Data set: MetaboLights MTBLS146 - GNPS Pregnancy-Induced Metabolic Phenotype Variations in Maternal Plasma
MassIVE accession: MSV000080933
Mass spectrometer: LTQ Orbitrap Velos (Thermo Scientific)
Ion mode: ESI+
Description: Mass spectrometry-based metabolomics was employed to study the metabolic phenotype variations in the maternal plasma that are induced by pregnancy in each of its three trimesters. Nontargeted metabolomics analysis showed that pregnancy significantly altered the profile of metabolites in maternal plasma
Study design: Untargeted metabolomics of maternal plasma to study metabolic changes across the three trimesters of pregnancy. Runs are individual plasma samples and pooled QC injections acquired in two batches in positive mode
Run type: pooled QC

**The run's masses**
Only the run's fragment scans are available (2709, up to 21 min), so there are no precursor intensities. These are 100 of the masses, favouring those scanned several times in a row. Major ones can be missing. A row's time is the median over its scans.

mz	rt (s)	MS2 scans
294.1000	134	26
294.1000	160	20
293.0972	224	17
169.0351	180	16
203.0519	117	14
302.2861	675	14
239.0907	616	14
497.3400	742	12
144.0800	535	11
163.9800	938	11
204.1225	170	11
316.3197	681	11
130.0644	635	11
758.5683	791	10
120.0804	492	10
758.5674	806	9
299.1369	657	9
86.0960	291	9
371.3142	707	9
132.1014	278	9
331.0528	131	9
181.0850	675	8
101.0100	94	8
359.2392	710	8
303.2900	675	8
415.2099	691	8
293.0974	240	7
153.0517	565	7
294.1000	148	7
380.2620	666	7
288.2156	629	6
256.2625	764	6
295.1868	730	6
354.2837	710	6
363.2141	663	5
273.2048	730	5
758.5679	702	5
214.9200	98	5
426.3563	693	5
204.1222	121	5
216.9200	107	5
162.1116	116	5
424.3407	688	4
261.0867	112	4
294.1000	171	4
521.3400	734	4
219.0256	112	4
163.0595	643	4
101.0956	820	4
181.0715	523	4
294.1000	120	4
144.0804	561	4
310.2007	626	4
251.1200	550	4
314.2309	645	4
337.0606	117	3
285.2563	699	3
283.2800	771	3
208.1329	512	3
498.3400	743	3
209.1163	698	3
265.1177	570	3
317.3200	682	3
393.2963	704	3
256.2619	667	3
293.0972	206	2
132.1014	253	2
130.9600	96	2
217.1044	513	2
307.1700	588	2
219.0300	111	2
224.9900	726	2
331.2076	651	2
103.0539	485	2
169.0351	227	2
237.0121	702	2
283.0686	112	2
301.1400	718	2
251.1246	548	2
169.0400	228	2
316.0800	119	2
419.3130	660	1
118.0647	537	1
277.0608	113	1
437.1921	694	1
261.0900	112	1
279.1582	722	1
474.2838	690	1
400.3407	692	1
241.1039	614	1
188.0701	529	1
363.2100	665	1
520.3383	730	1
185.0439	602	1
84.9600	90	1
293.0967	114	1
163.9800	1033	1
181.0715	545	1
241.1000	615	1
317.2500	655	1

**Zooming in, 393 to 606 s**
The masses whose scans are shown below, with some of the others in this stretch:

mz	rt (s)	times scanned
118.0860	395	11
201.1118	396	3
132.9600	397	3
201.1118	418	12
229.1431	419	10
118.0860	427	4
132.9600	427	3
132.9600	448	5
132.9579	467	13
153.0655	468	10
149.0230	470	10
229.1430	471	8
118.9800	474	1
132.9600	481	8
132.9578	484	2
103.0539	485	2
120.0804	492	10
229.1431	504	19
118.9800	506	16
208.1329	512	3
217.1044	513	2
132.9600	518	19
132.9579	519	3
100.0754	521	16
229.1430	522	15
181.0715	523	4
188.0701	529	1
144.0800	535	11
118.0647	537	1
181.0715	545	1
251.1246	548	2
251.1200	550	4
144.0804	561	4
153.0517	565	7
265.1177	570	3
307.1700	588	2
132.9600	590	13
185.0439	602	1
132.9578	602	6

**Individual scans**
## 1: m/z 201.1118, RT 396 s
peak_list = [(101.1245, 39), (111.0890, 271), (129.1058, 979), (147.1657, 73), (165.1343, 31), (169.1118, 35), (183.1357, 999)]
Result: Best ion formula, uncertain: C10H17O4+. A better scan would help confirm this. Much of the strong signal is not assigned to this ion.

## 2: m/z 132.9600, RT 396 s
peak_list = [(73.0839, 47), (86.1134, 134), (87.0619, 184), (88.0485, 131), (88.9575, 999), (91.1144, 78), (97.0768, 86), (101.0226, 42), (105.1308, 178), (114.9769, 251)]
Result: Reads as inorganic or metal-containing ion. A better scan would help confirm this. (p = 0.78)

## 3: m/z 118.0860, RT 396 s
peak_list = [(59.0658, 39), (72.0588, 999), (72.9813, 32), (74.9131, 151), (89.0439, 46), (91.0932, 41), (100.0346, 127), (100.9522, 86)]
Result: Best ion formula, uncertain: C5H12NO2+. A better scan would help confirm this. Much of the strong signal is not assigned to this ion.

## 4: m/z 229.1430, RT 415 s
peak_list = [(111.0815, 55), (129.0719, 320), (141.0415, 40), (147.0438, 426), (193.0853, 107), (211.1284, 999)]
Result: Best ion formula, uncertain: C12H21O4+. A better scan would help confirm this.

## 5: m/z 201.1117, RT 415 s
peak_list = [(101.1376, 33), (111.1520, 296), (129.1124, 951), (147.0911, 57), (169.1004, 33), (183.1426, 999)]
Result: Best ion formula, uncertain: C10H17O4+. A better scan would help confirm this. Much of the strong signal is not assigned to this ion.

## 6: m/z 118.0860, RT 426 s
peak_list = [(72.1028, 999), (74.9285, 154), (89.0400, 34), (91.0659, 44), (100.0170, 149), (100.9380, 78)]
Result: Best ion formula, uncertain: C5H12NO2+. Much of the strong signal is not assigned to this ion.

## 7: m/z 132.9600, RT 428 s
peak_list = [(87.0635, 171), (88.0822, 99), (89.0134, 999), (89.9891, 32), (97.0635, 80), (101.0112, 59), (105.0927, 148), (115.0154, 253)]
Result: Reads as inorganic or metal-containing ion. A better scan would help confirm this. (p = 0.78)

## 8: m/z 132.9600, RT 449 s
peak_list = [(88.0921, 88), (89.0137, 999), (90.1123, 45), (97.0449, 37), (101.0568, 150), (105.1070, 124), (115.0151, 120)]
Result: Reads as inorganic or metal-containing ion. A better scan would help confirm this. (p = 0.78)

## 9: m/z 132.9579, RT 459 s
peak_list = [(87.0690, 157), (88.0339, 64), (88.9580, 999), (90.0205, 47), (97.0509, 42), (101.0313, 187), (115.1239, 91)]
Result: Reads as inorganic or metal-containing ion. A better scan would help confirm this. (p = 0.71)

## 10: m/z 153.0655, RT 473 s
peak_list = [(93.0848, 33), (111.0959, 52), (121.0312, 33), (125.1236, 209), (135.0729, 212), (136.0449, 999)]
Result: Best ion formula, uncertain: C7H9N2O2+. A better scan would help confirm this. Much of the strong signal is not assigned to this ion.

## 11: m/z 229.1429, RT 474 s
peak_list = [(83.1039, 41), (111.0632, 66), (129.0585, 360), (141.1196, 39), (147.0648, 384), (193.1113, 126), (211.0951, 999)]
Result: Ion formula C12H21O4+; adduct and structure open. A better scan would help confirm this. Much of the strong signal is not assigned to this ion.

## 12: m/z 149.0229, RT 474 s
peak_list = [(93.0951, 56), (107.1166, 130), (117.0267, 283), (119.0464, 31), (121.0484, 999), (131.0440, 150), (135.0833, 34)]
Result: Best ion formula, uncertain: C8H5O3+. A better scan would help confirm this. Much of the strong signal is not assigned to this ion.

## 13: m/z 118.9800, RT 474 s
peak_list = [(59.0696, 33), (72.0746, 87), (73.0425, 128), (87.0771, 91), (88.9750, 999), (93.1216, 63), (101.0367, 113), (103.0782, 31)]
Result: Reads as inorganic or metal-containing ion. A better scan would help confirm this. (p = 0.78)

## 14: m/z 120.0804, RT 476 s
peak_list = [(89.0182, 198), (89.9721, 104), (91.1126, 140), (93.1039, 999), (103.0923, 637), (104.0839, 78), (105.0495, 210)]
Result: Best ion formula, uncertain: C8H10N+. A better scan would help confirm this. Much of the strong signal is not assigned to this ion.

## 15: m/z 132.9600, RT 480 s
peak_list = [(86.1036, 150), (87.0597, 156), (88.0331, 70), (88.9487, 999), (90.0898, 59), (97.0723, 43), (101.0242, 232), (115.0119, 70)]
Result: Reads as inorganic or metal-containing ion. A better scan would help confirm this. (p = 0.78)

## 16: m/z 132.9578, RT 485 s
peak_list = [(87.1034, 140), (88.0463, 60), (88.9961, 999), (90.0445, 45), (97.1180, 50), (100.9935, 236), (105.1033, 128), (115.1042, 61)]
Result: Reads as inorganic or metal-containing ion. A better scan would help confirm this. (p = 0.71)

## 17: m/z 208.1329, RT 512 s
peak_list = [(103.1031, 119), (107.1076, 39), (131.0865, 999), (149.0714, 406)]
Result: Best ion formula, uncertain: C12H18NO2+. A better scan would help confirm this. (p = 0.86).
Peaks:
- 131.0865 C10H11+

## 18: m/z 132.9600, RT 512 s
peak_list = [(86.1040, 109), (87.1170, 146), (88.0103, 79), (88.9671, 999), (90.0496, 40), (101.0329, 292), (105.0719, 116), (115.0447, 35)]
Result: Reads as inorganic or metal-containing ion. A better scan would help confirm this. (p = 0.78)

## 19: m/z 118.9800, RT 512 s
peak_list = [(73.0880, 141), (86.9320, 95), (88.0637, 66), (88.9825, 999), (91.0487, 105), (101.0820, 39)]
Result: Reads as inorganic or metal-containing ion. A better scan would help confirm this. (p = 0.78)

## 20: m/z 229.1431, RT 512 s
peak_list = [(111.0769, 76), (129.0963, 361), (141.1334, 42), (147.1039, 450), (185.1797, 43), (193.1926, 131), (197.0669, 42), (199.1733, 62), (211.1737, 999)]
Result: Best ion formula, uncertain: C12H21O4+. A better scan would help confirm this. Much of the strong signal is not assigned to this ion.

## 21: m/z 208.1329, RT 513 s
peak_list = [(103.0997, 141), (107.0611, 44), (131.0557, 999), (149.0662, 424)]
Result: Best ion formula, uncertain: C12H18NO2+. A better scan would help confirm this. Much of the strong signal is not assigned to this ion.

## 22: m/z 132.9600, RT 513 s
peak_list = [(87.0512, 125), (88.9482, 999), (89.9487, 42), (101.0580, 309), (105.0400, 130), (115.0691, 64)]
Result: Reads as inorganic or metal-containing ion. A better scan would help confirm this. (p = 0.78)

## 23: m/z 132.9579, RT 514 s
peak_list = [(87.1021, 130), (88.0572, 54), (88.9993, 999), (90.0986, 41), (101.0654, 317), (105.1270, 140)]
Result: Reads as inorganic or metal-containing ion. A better scan would help confirm this. (p = 0.67)

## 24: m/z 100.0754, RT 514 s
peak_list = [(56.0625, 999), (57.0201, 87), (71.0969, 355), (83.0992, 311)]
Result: Ion formula C5H10NO+; adduct and structure open. A better scan would help confirm this. (p = 0.91)

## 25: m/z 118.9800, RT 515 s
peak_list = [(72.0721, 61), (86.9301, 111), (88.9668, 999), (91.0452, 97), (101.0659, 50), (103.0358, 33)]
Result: Reads as inorganic or metal-containing ion. A better scan would help confirm this. (p = 0.78)

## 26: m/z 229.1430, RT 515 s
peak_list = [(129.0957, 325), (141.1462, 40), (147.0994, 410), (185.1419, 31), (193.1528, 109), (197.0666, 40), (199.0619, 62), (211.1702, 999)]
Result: Best ion formula, uncertain: C12H21O4+. A better scan would help confirm this. Much of the strong signal is not assigned to this ion.

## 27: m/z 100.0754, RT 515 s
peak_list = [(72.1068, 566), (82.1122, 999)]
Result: Best ion formula, uncertain: C5H10NO+. A better scan would help confirm this. Much of the strong signal is not assigned to this ion.

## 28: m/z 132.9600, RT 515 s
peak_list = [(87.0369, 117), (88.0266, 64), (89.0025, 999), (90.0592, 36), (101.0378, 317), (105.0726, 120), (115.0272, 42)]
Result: Reads as inorganic or metal-containing ion. A better scan would help confirm this. (p = 0.78)

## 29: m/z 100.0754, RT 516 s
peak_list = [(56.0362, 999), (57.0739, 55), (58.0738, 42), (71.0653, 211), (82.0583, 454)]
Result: Best ion formula, uncertain: C5H10NO+. A better scan would help confirm this. Much of the strong signal is not assigned to this ion.

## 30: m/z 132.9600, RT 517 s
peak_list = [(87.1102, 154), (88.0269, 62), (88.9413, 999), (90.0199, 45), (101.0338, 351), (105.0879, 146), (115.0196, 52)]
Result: Reads as inorganic or metal-containing ion. A better scan would help confirm this. (p = 0.78)

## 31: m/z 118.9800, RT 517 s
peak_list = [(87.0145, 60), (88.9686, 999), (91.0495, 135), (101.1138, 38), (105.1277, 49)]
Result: Reads as inorganic or metal-containing ion. (p = 0.80)

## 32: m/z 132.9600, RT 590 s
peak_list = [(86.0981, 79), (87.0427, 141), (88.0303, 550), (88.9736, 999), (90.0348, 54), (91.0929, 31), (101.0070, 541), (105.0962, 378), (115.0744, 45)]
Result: Reads as inorganic or metal-containing ion. A better scan would help confirm this. (p = 0.78)

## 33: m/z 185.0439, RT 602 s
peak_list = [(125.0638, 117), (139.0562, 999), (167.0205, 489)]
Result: Ion formula C8H9O5+; adduct and structure open. A better scan would help confirm this. Much of the strong signal is not assigned to this ion.

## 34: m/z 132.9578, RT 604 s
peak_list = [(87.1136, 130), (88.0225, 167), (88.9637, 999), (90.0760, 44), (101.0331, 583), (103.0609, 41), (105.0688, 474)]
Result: Reads as inorganic or metal-containing ion. A better scan would help confirm this. (p = 0.74)

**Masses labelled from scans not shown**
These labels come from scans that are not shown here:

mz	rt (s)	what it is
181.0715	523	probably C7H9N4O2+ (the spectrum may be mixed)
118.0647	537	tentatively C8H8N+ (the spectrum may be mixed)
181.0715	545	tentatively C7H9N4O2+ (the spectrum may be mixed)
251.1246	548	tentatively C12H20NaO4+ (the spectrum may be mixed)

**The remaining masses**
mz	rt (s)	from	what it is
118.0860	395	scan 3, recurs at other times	tentatively C5H12NO2+ (the spectrum may be mixed) (perhaps background, or a peak's tail)
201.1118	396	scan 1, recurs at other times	tentatively C10H17O4+ (the spectrum may be mixed) (perhaps background, or a peak's tail)
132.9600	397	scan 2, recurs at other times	probably an inorganic or metal-containing ion (perhaps background, or a peak's tail)
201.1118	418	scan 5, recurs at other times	tentatively C10H17O4+ (the spectrum may be mixed) (perhaps background, or a peak's tail)
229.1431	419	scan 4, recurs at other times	tentatively C12H21O4+ (perhaps background, or a peak's tail)
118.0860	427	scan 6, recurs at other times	tentatively C5H12NO2+ (the spectrum may be mixed) (perhaps background, or a peak's tail)
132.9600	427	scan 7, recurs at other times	probably an inorganic or metal-containing ion (perhaps background, or a peak's tail)
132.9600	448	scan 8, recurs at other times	probably an inorganic or metal-containing ion (perhaps background, or a peak's tail)
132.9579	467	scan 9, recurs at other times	probably an inorganic or metal-containing ion (perhaps background, or a peak's tail)
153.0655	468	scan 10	tentatively C7H9N2O2+ (the spectrum may be mixed)
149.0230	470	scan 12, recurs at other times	tentatively C8H5O3+ (the spectrum may be mixed) (perhaps background, or a peak's tail)
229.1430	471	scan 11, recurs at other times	probably C12H21O4+ (the spectrum may be mixed) (perhaps background, or a peak's tail)
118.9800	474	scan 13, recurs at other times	probably an inorganic or metal-containing ion (perhaps background, or a peak's tail)
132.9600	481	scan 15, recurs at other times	probably an inorganic or metal-containing ion (perhaps background, or a peak's tail)
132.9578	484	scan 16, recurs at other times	probably an inorganic or metal-containing ion (perhaps background, or a peak's tail)
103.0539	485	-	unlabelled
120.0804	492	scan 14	tentatively C8H10N+ (the spectrum may be mixed)
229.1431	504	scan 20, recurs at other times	tentatively C12H21O4+ (the spectrum may be mixed) (perhaps background, or a peak's tail)
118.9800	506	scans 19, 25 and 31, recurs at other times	probably an inorganic or metal-containing ion (perhaps background, or a peak's tail)
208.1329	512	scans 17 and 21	tentatively C12H18NO2+
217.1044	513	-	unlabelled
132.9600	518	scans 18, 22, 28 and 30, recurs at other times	probably an inorganic or metal-containing ion (perhaps background, or a peak's tail)
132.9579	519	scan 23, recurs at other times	probably an inorganic or metal-containing ion (perhaps background, or a peak's tail)
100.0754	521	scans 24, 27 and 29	probably C5H10NO+
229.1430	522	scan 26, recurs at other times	tentatively C12H21O4+ (the spectrum may be mixed) (perhaps background, or a peak's tail)
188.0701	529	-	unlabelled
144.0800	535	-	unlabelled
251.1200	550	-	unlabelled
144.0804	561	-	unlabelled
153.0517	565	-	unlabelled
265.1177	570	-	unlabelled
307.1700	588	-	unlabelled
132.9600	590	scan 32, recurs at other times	probably an inorganic or metal-containing ion (perhaps background, or a peak's tail)
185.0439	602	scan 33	probably C8H9O5+ (the spectrum may be mixed)
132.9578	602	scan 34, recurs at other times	probably an inorganic or metal-containing ion (perhaps background, or a peak's tail)